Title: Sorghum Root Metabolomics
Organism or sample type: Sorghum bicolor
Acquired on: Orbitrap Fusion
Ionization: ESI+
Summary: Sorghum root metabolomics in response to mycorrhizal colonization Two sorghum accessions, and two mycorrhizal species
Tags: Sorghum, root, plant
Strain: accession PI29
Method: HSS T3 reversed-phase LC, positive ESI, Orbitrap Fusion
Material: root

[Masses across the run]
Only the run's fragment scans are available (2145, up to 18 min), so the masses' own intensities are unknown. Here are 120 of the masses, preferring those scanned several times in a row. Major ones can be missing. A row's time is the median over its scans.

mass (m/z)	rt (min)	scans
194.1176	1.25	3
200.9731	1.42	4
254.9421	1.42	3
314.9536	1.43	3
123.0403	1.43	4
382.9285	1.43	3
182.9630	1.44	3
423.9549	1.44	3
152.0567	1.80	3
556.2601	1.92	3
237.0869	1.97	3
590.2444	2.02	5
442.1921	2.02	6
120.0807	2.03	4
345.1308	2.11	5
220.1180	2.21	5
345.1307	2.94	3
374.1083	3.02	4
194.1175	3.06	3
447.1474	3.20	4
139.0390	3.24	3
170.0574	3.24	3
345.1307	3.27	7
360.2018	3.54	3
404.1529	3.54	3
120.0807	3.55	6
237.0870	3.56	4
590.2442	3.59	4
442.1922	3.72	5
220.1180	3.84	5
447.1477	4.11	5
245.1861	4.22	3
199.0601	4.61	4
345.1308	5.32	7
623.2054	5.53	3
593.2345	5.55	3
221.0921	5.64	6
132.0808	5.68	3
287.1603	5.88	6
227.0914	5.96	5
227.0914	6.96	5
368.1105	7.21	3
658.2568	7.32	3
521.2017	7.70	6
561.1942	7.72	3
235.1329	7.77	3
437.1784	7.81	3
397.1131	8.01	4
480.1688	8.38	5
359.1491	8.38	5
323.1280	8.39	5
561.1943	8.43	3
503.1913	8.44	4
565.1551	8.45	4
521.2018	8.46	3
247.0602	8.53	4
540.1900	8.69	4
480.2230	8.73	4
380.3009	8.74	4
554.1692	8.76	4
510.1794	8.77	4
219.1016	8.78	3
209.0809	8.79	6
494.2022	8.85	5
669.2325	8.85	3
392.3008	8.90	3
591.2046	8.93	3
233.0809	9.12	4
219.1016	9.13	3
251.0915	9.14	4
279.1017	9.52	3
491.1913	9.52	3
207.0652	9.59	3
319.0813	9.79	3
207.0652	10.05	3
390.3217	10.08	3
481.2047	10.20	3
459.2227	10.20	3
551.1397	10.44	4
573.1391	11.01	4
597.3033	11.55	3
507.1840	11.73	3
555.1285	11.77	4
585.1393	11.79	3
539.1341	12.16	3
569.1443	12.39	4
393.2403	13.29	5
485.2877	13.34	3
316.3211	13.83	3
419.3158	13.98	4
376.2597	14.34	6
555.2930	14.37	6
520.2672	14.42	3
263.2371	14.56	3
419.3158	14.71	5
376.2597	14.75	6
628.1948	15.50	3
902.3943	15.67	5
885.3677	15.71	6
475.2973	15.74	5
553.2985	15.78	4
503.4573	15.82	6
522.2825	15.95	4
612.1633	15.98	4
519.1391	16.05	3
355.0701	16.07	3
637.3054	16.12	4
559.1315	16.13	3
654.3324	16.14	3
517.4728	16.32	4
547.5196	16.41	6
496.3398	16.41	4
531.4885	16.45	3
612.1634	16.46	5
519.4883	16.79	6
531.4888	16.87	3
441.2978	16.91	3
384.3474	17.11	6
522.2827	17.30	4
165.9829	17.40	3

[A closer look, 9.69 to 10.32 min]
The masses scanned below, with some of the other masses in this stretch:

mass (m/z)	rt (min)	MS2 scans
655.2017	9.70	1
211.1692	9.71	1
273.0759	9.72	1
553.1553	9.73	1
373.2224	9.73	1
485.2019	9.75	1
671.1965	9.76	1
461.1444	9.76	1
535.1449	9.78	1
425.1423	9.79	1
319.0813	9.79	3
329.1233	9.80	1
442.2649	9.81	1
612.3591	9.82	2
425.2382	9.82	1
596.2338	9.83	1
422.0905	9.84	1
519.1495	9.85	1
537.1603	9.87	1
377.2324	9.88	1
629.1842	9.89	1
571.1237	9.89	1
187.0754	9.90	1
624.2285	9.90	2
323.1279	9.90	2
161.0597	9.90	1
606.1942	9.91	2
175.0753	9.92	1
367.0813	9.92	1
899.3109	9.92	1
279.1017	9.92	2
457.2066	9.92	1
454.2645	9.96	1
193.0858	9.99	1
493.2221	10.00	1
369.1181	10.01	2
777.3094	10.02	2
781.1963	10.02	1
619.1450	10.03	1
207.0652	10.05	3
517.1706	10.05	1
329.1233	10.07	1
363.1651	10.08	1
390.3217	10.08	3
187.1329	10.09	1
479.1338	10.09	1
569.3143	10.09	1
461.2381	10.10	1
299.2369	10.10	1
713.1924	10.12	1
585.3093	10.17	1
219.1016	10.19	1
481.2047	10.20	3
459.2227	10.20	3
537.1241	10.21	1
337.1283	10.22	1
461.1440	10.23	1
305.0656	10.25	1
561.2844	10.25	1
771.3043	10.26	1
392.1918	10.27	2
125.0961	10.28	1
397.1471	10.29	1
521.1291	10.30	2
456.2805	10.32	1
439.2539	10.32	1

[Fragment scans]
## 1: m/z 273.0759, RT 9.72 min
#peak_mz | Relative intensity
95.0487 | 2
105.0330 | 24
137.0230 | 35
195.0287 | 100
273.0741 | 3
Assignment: Likely formula C15H12O5 ([M+H]+, ion C15H13O5+). Confidence 1.00. Class: Benzene and substituted derivatives.
Chance of each structure for C15H12O5 [M+H]+: 2-(4-benzoyl-3-hydroxyphenoxy)acetic acid, O=C(O)COc1ccc(C(=O)c2ccccc2)c(O)c1 (in silico) (0.18); 1-(2-benzoyl-3,5-dihydroxyphenyl)-2-hydroxyethanone, O=C(CO)c1cc(O)cc(O)c1C(=O)c1ccccc1 (0.11); something else (0.71)
Annotated peaks: 273.0741: C15H13O5+ (precursor); 195.0287: C9H7O5+ (C6H6 lost); 137.0230: C7H5O3+ (C8H8O2 lost); 105.0330: C7H5O+ (C8H8O4 lost)

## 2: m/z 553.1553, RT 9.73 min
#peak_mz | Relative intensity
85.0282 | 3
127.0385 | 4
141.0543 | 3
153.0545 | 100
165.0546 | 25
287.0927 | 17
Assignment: Composition C25H29O14+; not identified further. Confidence 1.00. Class: Flavonoids.
Annotated peaks: 165.0546: C9H9O3+; 153.0545: C8H9O3+

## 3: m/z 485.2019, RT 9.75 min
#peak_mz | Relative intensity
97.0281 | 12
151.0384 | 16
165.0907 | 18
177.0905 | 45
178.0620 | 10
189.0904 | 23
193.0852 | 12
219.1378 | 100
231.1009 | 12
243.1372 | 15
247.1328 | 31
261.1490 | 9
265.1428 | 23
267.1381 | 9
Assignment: Likely formula C23H32O11 ([M+H]+, ion C23H33O11+). Confidence 0.80.
Annotated peaks: 265.1428: C15H21O4+; 247.1328: C15H19O3+; 243.1372: C16H19O2+; 231.1009: C14H15O3+; 219.1378: C14H19O2+; 193.0852: C11H13O3+; 189.0904: C12H13O2+; 178.0620: C10H10O3+•; 177.0905: C11H13O2+; 165.0907: C10H13O2+; 151.0384: C8H7O3+; 97.0281: C5H5O2+

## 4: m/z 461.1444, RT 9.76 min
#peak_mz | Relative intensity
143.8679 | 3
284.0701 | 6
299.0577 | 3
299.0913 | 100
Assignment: Composition C23H25O10+; not identified further. Confidence 0.99.
Annotated peaks: 299.0913: C17H15O5+ (C6H10O5 lost)

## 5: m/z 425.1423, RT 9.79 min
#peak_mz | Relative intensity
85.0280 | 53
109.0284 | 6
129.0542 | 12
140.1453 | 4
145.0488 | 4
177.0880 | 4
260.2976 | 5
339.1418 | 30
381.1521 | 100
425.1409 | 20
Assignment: Composition C18H26NaO10+; not identified further. A better scan would help confirm this.

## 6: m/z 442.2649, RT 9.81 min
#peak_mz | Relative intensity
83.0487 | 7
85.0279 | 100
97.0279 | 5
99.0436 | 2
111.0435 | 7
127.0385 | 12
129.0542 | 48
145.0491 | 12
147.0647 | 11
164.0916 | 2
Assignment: Likely formula C19H36O10 ([M+NH4]+, ion C19H40NO10+). Confidence 0.99.
Annotated peaks: 147.0647: C6H11O4+; 145.0491: C6H9O4+; 129.0542: C6H9O3+; 127.0385: C6H7O3+; 111.0435: C6H7O2+; 97.0279: C5H5O2+; 85.0279: C4H5O2+; 83.0487: C5H7O+

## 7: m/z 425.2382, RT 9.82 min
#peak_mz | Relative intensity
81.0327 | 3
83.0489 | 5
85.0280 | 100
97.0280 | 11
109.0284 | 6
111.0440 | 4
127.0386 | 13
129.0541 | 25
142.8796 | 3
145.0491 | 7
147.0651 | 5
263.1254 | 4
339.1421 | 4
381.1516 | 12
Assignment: Comes out with scan 6, and the two masses fit one molecule, C19H36O10, as [M+NH4]+ there and [M+H]+ here. So this ion is probably C19H37O10+.
Annotated peaks: 147.0651: C6H11O4+; 145.0491: C6H9O4+; 129.0541: C6H9O3+; 127.0386: C6H7O3+; 109.0284: C6H5O2+; 97.0280: C5H5O2+; 85.0280: C4H5O2+; 83.0489: C5H7O+

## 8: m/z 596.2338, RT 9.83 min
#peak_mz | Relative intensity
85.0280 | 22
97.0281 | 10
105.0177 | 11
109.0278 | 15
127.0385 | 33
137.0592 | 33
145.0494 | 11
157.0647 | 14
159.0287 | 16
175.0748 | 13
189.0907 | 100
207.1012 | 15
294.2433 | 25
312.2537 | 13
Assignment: Likely formula C28H34O13 ([M+NH4]+, ion C28H38NO13+). Confidence 0.78.
Annotated peaks: 207.1012: C12H15O3+; 189.0907: C12H13O2+; 175.0748: C11H11O2+; 159.0287: C6H7O5+; 157.0647: C11H9O+; 145.0494: C6H9O4+; 137.0592: C8H9O2+; 127.0385: C6H7O3+; 109.0278: C6H5O2+; 105.0177: C3H5O4+; 97.0281: C5H5O2+; 85.0280: C4H5O2+

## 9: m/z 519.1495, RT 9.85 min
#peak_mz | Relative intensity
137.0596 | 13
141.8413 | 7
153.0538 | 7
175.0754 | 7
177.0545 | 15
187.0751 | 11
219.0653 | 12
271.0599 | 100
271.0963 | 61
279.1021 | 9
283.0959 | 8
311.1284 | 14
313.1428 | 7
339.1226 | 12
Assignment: Tentative composition C25H27O12+. Confidence 0.79.
Chance of each structure for C25H26O12 [M+H]+: 6'-Malonyl-3-Glu Medicarpin (NMR), COc1ccc2c(c1)OC1c3ccc(OC4OC(COC(=O)CC(=O)O)C(O)C(O)C4O)cc3OCC21 (0.17); something else (0.83)
Annotated peaks: 339.1226: C20H19O5+ (C5H8O7 lost); 313.1428: C19H21O4+; 283.0959: C17H15O4+; 271.0963: C16H15O4+; 271.0599: C15H11O5+; 219.0653: C12H11O4+; 187.0751: C12H11O2+; 177.0545: C10H9O3+; 175.0754: C11H11O2+; 153.0538: C8H9O3+; 137.0596: C8H9O2+

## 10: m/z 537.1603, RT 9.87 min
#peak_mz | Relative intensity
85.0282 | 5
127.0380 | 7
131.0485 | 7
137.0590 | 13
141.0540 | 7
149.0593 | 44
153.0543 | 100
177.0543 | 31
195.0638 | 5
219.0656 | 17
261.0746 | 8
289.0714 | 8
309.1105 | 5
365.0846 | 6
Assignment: Likely formula C25H28O13 ([M+H]+, ion C25H29O13+). Confidence 0.92.
Annotated peaks: 365.0846: C17H17O9+ (C8H12O4 lost); 309.1105: C19H17O4+; 261.0746: C14H13O5+; 195.0638: C10H11O4+; 177.0543: C10H9O3+; 153.0543: C8H9O3+; 149.0593: C9H9O2+; 141.0540: C7H9O3+; 137.0590: C8H9O2+; 131.0485: C9H7O+; 127.0380: C6H7O3+; 85.0282: C4H5O2+

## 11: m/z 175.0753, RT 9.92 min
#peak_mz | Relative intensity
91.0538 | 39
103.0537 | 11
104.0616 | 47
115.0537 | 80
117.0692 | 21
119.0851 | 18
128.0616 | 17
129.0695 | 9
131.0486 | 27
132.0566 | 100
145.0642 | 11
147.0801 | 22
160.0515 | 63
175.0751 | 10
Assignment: Composition C11H11O2+; not identified further. Confidence 1.00.
Annotated peaks: 175.0751: C11H11O2+ (precursor); 160.0515: C10H8O2+•; 147.0801: C10H11O+ (CO lost); 145.0642: C10H9O+ (CH2O lost); 132.0566: C9H8O+•; 131.0486: C9H7O+ (C2H4O lost); 129.0695: C10H9+ (CH2O2 lost); 128.0616: C10H8+•; 119.0851: C9H11+ (C2O2 lost); 117.0692: C9H9+ (C2H2O2 lost); 115.0537: C9H7+ (C2H4O2 lost); 104.0616: C8H8+•; 103.0537: C8H7+ (C3H4O2 lost); 91.0538: C7H7+ (C4H4O2 lost)

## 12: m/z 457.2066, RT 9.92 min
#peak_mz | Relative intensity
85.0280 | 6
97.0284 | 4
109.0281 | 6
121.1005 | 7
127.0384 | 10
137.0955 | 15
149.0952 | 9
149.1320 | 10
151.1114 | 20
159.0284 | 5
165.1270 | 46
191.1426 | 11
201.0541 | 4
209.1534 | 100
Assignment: Composition C22H33O10+; not identified further. Confidence 0.99. Class: Fatty Acyls.
Annotated peaks: 209.1534: C13H21O2+; 191.1426: C13H19O+; 165.1270: C11H17O+; 159.0284: C6H7O5+; 151.1114: C10H15O+; 149.1320: C11H17+; 149.0952: C10H13O+; 137.0955: C9H13O+; 127.0384: C6H7O3+; 121.1005: C9H13+; 109.0281: C6H5O2+; 85.0280: C4H5O2+

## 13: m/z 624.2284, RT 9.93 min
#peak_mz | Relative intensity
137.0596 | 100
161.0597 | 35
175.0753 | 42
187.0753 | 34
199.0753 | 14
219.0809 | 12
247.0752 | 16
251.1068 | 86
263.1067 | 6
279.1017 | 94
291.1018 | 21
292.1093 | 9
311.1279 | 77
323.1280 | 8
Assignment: Likely formula C29H34O14 ([M+NH4]+, ion C29H38NO14+). Confidence 0.91. Class: 2-arylbenzofuran flavonoids.
Chance of each structure for C29H34O14 [M+NH4]+: COc1cc(C2Oc3c(OC)cc(C=CCOC4OC(COC(=O)CC(=O)O)C(O)C(O)C4O)cc3C2CO)ccc1O (in silico) (0.10); something else (0.90)
Annotated peaks: 263.1067: C18H15O2+; 251.1068: C17H15O2+; 247.0752: C17H11O2+; 199.0753: C13H11O2+; 187.0753: C12H11O2+; 175.0753: C11H11O2+; 161.0597: C10H9O2+; 137.0596: C8H9O2+

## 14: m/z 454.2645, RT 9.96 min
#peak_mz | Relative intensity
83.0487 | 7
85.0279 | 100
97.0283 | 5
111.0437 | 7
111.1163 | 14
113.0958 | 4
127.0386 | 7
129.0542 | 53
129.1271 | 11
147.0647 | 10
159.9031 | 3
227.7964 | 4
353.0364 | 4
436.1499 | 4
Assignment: Likely formula C20H36O10 ([M+NH4]+, ion C20H40NO10+). Confidence 0.99. Class: Fatty Acyls.
Chance of each structure for C20H36O10 [M+NH4]+: C=CC(CCCCC)OC1OC(COC2OC(C)C(O)C(O)C2O)C(O)C(O)C1O (0.19); something else (0.81)
Annotated peaks: 147.0647: C6H11O4+; 129.1271: C8H17O+; 129.0542: C6H9O3+; 127.0386: C6H7O3+; 113.0958: C7H13O+; 111.1163: C8H15+; 111.0437: C6H7O2+; 97.0283: C5H5O2+; 85.0279: C4H5O2+; 83.0487: C5H7O+

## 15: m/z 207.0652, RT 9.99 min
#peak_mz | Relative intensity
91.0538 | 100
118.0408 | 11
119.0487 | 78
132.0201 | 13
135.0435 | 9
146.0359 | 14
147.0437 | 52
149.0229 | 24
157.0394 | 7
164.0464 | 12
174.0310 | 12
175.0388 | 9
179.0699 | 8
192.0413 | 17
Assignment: Composition C11H11O4+; not identified further. Confidence 1.00. Class: Cinnamic acids and derivatives.
Annotated peaks: 192.0413: C10H8O4+•; 179.0699: C10H11O3+ (CO lost); 175.0388: C10H7O3+ (CH4O lost); 174.0310: C10H6O3+•; 164.0464: C9H8O3+•; 149.0229: C8H5O3+ (C3H6O lost); 147.0437: C9H7O2+ (C2H4O2 lost); 146.0359: C9H6O2+•; 135.0435: C8H7O2+ (C3H4O2 lost); 119.0487: C8H7O+ (C3H4O3 lost); 118.0408: C8H6O+•; 91.0538: C7H7+ (C4H4O4 lost)

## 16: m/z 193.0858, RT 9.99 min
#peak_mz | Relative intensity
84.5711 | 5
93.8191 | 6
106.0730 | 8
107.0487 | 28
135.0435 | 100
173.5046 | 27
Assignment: Likely formula C11H12O3 ([M+H]+, ion C11H13O3+). Confidence 0.91.
Chance of each structure for C11H12O3 [M+H]+: Piperonyl acetone, CC(=O)CCc1ccc2c(c1)OCO2 (0.34); Helional, CC(C=O)Cc1ccc2c(c1)OCO2 (0.06); something else (0.60)
Annotated peaks: 135.0435: C8H7O2+ (C3H6O lost); 107.0487: C7H7O+ (C4H6O2 lost)

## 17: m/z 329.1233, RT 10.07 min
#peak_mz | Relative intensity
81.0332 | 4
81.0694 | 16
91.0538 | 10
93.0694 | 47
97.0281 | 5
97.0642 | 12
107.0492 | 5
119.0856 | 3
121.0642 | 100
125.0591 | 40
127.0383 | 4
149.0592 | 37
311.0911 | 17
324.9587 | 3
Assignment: Composition C15H21O8+; not identified further. Confidence 1.00. Class: Prenol lipids.
Chance of each structure for C15H22O9 [M+H-H2O]+: aucubin, OCC1=CC(O)C2C=COC(OC3OC(CO)C(O)C(O)C3O)C12 (0.49); something else (0.51)
Annotated peaks: 149.0592: C9H9O2+ (C6H12O6 lost); 125.0591: C7H9O2+; 121.0642: C8H9O+; 107.0492: C7H7O+; 97.0642: C6H9O+; 97.0281: C5H5O2+; 93.0694: C7H9+; 91.0538: C7H7+; 81.0694: C6H9+; 81.0332: C5H5O+

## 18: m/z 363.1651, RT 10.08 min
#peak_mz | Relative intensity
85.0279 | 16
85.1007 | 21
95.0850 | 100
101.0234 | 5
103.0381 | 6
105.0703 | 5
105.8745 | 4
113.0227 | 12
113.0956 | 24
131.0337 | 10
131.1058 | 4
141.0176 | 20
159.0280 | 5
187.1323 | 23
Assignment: Composition C16H27O9+; not identified further. Confidence 1.00.
Annotated peaks: 187.1323: C10H19O3+ (C6H8O6 lost); 159.0280: C6H7O5+; 141.0176: C6H5O4+; 131.1058: C7H15O2+; 131.0337: C5H7O4+; 113.0956: C7H13O+; 113.0227: C5H5O3+; 105.0703: C8H9+; 103.0381: C4H7O3+; 101.0234: C4H5O3+; 95.0850: C7H11+; 85.1007: C6H13+; 85.0279: C4H5O2+

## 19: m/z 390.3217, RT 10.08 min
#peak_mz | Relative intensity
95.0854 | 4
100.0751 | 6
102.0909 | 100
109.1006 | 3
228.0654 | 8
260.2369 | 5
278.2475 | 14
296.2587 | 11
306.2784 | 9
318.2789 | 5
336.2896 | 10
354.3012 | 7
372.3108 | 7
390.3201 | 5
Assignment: Likely formula C21H43NO5 ([M+H]+, ion C21H44NO5+). Confidence 0.81.
Annotated peaks: 390.3201: C21H44NO5+ (precursor); 372.3108: C21H42NO4+ (H2O lost); 336.2896: C21H38NO2+ (3 H2O lost); 318.2789: C21H36NO+; 306.2784: C20H36NO+; 278.2475: C18H32NO+; 260.2369: C18H30N+; 102.0909: C5H12NO+; 100.0751: C5H10NO+; 95.0854: C7H11+

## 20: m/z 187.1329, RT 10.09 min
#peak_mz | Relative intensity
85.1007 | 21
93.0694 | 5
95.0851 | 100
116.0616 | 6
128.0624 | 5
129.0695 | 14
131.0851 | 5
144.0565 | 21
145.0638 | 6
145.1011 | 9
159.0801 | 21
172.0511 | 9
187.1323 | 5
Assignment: Composition C10H19O3+; not identified further. Confidence 0.99.
Annotated peaks: 187.1323: C10H19O3+ (precursor); 95.0851: C7H11+ (C3H8O3 lost); 93.0694: C7H9+; 85.1007: C6H13+ (C4H6O3 lost)

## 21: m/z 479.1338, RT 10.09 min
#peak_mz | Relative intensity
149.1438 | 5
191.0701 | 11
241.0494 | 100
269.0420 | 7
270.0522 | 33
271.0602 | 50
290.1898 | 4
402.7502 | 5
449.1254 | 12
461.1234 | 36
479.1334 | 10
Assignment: Likely formula C26H22O9 ([M+H]+, ion C26H23O9+). Confidence 0.99.
Chance of each structure for C26H22O9 [M+H]+: COc1cc(C2Oc3ccc4c(=O)c(-c5ccc(O)cc5)coc4c3OC2CO)cc(OC)c1O (in silico) (0.05); COc1cc(C2Oc3cc(O)c4c(=O)cc(-c5ccccc5)oc4c3OC2CO)cc(OC)c1O (in silico) (0.05); COc1cc(C2Oc3cc4oc(-c5ccccc5)cc(=O)c4c(O)c3OC2CO)cc(OC)c1O (in silico) (0.04); COc1cc(C2Oc3ccc(C=C4Oc5cc(O)ccc5C4=O)cc3OC2CO)cc(OC)c1O (0.03); COc1cc(C2Oc3cc4oc(-c5ccc(O)cc5)cc(=O)c4cc3OC2CO)cc(OC)c1O (in silico) (0.03); something else (0.80)
Annotated peaks: 479.1334: C26H23O9+ (precursor); 271.0602: C15H11O5+; 270.0522: C15H10O5+•; 241.0494: C14H9O4+; 191.0701: C11H11O3+

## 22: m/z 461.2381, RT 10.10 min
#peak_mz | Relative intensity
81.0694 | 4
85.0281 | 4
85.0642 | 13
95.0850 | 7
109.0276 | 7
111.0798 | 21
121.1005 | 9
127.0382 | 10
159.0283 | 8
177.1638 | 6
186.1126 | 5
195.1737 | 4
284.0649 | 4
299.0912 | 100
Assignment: Tentative composition C22H37O10+. Much of the strong signal is not assigned to this ion.

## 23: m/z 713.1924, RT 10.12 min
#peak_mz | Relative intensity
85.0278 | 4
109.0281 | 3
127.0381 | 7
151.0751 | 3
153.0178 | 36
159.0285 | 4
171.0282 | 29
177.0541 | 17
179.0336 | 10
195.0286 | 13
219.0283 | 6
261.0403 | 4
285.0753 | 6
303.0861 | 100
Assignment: Composition C31H37O19+; not identified further. Confidence 0.98.
Annotated peaks: 303.0861: C16H15O6+; 285.0753: C16H13O5+; 219.0283: C11H7O5+; 195.0286: C9H7O5+; 179.0336: C9H7O4+; 177.0541: C10H9O3+; 171.0282: C7H7O5+; 153.0178: C7H5O4+; 127.0381: C6H7O3+

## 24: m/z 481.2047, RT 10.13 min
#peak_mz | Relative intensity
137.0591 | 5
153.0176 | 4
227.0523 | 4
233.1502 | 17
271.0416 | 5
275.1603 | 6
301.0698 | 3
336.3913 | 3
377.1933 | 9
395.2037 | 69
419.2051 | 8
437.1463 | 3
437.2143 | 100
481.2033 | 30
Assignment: Likely formula C22H34O10 ([M+Na]+, ion C22H34NaO10+). Confidence 0.96.
Chance of each structure for C22H34O10 [M+Na]+: CC1=CC(=O)CC(C)(C)C1CCC(C)OC1OC(COC(=O)CC(=O)O)C(O)C(O)C1O (0.35); something else (0.65)
Annotated peaks: 481.2033: C22H34NaO10+ (precursor); 437.2143: C21H34NaO8+ (CO2 lost); 395.2037: C19H32NaO7+ (C3H2O3 lost); 377.1933: C19H30NaO6+ (C3H4O4 lost); 275.1603: C15H24NaO3+; 271.0416: C9H12NaO8+; 233.1502: C13H22NaO2+; 137.0591: C8H9O2+

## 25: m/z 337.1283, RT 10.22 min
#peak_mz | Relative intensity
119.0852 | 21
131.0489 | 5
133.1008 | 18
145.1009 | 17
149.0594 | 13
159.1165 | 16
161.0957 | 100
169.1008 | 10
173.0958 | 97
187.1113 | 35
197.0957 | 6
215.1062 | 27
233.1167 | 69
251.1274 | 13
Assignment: Likely formula C17H20O7 ([M+H]+, ion C17H21O7+). Confidence 0.96.
Annotated peaks: 251.1274: C14H19O4+ (C3H2O3 lost); 233.1167: C14H17O3+ (C3H4O4 lost); 215.1062: C14H15O2+ (C3H6O5 lost); 197.0957: C14H13O+ (C3H8O6 lost); 187.1113: C13H15O+ (C4H6O6 lost); 173.0958: C12H13O+ (C5H8O6 lost); 169.1008: C13H13+ (C4H8O7 lost); 161.0957: C11H13O+ (C6H8O6 lost); 159.1165: C12H15+ (C5H6O7 lost); 149.0594: C9H9O2+ (C8H12O5 lost); 145.1009: C11H13+ (C6H8O7 lost); 133.1008: C10H13+; 131.0489: C9H7O+; 119.0852: C9H11+

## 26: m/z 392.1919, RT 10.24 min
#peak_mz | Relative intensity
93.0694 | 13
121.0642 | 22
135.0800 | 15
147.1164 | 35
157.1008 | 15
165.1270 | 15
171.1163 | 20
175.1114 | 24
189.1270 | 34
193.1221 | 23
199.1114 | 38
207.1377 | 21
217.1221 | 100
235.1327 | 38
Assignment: [M+NH4]+ of C17H26O9; probably CC(CC=CCC(C)C(CC(=O)O)OC(=O)CC(=O)O)C(O)CC(=O)O or a near isomer. Confidence 0.73.
Annotated peaks: 235.1327: C14H19O3+; 217.1221: C14H17O2+; 207.1377: C13H19O2+ (C4H11NO7 lost); 199.1114: C14H15O+; 193.1221: C12H17O2+ (C5H13NO7 lost); 189.1270: C13H17O+; 175.1114: C12H15O+; 171.1163: C13H15+; 165.1270: C11H17O+; 157.1008: C12H13+; 147.1164: C11H15+; 135.0800: C9H11O+; 121.0642: C8H9O+; 93.0694: C7H9+

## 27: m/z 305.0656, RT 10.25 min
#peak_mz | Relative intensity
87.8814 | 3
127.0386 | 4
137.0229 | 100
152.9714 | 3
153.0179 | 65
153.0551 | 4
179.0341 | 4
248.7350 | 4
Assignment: Likely formula C15H12O7 ([M+H]+, ion C15H13O7+). Confidence 1.00.
Annotated peaks: 153.0551: C8H9O3+ (C7H4O4 lost); 153.0179: C7H5O4+ (C8H8O3 lost); 137.0229: C7H5O3+ (C8H8O4 lost); 127.0386: C6H7O3+ (C9H6O4 lost)

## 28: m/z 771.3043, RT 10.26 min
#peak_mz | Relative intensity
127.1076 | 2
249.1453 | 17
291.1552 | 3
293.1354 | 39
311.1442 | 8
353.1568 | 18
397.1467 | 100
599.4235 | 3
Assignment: Comes out with scan 26, and together they fit one molecule, C17H26O9, as [M+NH4]+ there and [2M+Na]+ here. The ion is then C34H52NaO18+.
Annotated peaks: 397.1467: C17H26NaO9+; 353.1568: C16H26NaO7+; 293.1354: C14H22NaO5+; 249.1453: C13H22NaO3+

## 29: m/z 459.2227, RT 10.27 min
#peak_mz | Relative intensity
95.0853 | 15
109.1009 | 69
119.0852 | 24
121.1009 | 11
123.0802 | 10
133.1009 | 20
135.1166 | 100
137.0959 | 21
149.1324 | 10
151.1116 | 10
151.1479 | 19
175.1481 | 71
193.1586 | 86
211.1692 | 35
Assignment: Comes out with scan 24, and the two masses fit one molecule, C22H34O10, as [M+Na]+ there and [M+H]+ here. [M+H]+ of C22H34O10; a weak lead is CC1=CC(=O)CC(C)(C)C1CCC(C)OC1OC(COC(=O)CC(=O)O)C(O)C(O)C1O or something close to it. Confidence 0.69.
Annotated peaks: 211.1692: C13H23O2+; 193.1586: C13H21O+; 175.1481: C13H19+; 151.1479: C11H19+; 151.1116: C10H15O+; 149.1324: C11H17+; 137.0959: C9H13O+; 135.1166: C10H15+; 133.1009: C10H13+; 123.0802: C8H11O+; 121.1009: C9H13+; 119.0852: C9H11+; 109.1009: C8H13+; 95.0853: C7H11+

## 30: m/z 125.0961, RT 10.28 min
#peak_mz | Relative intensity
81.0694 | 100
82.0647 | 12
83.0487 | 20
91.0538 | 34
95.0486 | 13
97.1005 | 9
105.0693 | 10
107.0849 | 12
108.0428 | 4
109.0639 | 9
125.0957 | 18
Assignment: Composition C8H13O+; not identified further. Confidence 1.00.
Annotated peaks: 125.0957: C8H13O+ (precursor); 109.0639: C7H9O+ (CH4 lost); 107.0849: C8H11+ (H2O lost); 97.1005: C7H13+ (CO lost); 95.0486: C6H7O+ (C2H6 lost); 91.0538: C7H7+; 83.0487: C5H7O+ (C3H6 lost); 81.0694: C6H9+ (C2H4O lost)

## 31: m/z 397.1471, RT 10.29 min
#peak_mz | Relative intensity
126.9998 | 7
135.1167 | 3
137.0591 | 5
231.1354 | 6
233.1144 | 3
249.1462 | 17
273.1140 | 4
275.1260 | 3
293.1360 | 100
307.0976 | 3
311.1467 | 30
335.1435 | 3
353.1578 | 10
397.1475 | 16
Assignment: Comes out with scan 26, and together they fit one molecule, C17H26O9, as [M+NH4]+ there and [M+Na]+ here. The ion is then C17H26NaO9+.
Annotated peaks: 397.1475: C17H26NaO9+ (precursor); 293.1360: C14H22NaO5+ (C3H4O4 lost); 249.1462: C13H22NaO3+ (C4H4O6 lost); 231.1354: C13H20NaO2+ (C4H6O7 lost); 137.0591: C8H9O2+; 126.9998: C3H4NaO4+

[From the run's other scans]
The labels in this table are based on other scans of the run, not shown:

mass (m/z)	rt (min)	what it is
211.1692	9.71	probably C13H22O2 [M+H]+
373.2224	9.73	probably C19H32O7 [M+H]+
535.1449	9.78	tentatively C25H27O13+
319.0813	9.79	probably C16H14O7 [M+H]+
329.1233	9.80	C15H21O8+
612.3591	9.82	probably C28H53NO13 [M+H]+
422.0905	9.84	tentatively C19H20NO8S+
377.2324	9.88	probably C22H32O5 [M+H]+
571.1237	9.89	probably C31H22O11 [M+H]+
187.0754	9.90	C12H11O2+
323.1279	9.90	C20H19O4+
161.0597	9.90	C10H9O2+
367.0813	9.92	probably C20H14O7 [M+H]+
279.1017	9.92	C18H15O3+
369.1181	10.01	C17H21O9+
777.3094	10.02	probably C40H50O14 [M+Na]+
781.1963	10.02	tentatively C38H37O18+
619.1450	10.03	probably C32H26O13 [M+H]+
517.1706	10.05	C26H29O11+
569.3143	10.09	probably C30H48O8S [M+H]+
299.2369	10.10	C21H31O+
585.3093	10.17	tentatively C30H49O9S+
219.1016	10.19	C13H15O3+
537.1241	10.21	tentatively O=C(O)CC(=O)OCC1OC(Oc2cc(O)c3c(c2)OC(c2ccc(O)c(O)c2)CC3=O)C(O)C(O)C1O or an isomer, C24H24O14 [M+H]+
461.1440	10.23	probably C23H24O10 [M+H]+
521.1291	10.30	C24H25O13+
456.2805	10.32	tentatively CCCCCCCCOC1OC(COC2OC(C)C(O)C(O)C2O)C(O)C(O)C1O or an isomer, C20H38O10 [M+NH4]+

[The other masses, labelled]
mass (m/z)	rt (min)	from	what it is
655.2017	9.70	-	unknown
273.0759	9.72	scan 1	probably C15H12O5 [M+H]+
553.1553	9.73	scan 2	C25H29O14+
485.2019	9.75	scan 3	probably C23H32O11 [M+H]+
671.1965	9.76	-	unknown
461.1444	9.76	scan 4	C23H25O10+
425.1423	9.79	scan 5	probably C18H26NaO10+
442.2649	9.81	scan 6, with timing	probably [M+NH4]+ of the molecule that gives 425.2382 (C19H36O10)
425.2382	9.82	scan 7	probably C19H36O10 [M+H]+
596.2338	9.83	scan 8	probably C28H34O13 [M+NH4]+
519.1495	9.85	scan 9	tentatively C25H27O12+
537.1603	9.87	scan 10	probably C25H28O13 [M+H]+
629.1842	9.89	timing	probably [M+Na]+ of the molecule that gives 624.2285 (C29H34O14)
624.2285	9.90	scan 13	probably C29H34O14 [M+NH4]+
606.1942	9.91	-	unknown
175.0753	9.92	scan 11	C11H11O2+
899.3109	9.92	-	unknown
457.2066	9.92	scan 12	C22H33O10+
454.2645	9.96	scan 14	probably C20H36O10 [M+NH4]+
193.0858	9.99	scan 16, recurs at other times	probably C11H12O3 [M+H]+ (perhaps background, or a peak's tail)
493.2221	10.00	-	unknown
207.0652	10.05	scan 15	C11H11O4+
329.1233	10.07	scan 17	C15H21O8+
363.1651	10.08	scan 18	C16H27O9+
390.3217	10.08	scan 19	probably C21H43NO5 [M+H]+
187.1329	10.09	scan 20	C10H19O3+
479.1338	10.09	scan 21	probably C26H22O9 [M+H]+
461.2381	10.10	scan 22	tentatively C22H37O10+ (the spectrum may be mixed)
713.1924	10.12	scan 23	C31H37O19+
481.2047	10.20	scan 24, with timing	probably [M+Na]+ of the molecule that gives 459.2227 (C22H34O10)
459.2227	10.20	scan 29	tentatively CC1=CC(=O)CC(C)(C)C1CCC(C)OC1OC(COC(=O)CC(=O)O)C(O)C(O)C1O or an isomer, C22H34O10 [M+H]+
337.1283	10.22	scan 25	probably C17H20O7 [M+H]+
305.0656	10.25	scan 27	probably C15H12O7 [M+H]+
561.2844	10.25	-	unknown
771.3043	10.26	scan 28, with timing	probably [2M+Na]+ of the molecule that gives 392.1918 (C17H26O9)
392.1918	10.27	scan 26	likely CC(CC=CCC(C)C(CC(=O)O)OC(=O)CC(=O)O)C(O)CC(=O)O or an isomer, C17H26O9 [M+NH4]+
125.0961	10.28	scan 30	C8H13O+
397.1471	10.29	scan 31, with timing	probably [M+Na]+ of the molecule that gives 392.1918 (C17H26O9)
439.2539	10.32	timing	probably [M+H]+ of the molecule that gives 456.2805 (C20H38O10)

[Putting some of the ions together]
- At 9.82 min, 2 masses probably come from one molecule, C19H36O10: 425.2382 [M+H]+ and 442.2649 [M+NH4]+.
- At 9.90 min, 2 masses probably come from one molecule, C29H34O14: 624.2285 [M+NH4]+ and 629.1842 [M+Na]+.
- At 10.20 min, 2 masses probably come from one molecule, tentatively CC1=CC(=O)CC(C)(C)C1CCC(C)OC1OC(COC(=O)CC(=O)O)C(O)C(O)C1O or an isomer (C22H34O10): 459.2227 [M+H]+ and 481.2047 [M+Na]+.
- At 10.27 min, 3 masses probably come from one molecule, likely CC(CC=CCC(C)C(CC(=O)O)OC(=O)CC(=O)O)C(O)CC(=O)O or an isomer (C17H26O9): 392.1918 [M+NH4]+, 397.1471 [M+Na]+ and 771.3043 [2M+Na]+.
- At 10.32 min, 2 masses probably come from one molecule, tentatively CCCCCCCCOC1OC(COC2OC(C)C(O)C(O)C2O)C(O)C(O)C1O or an isomer (C20H38O10): 456.2805 [M+NH4]+ and 439.2539 [M+H]+.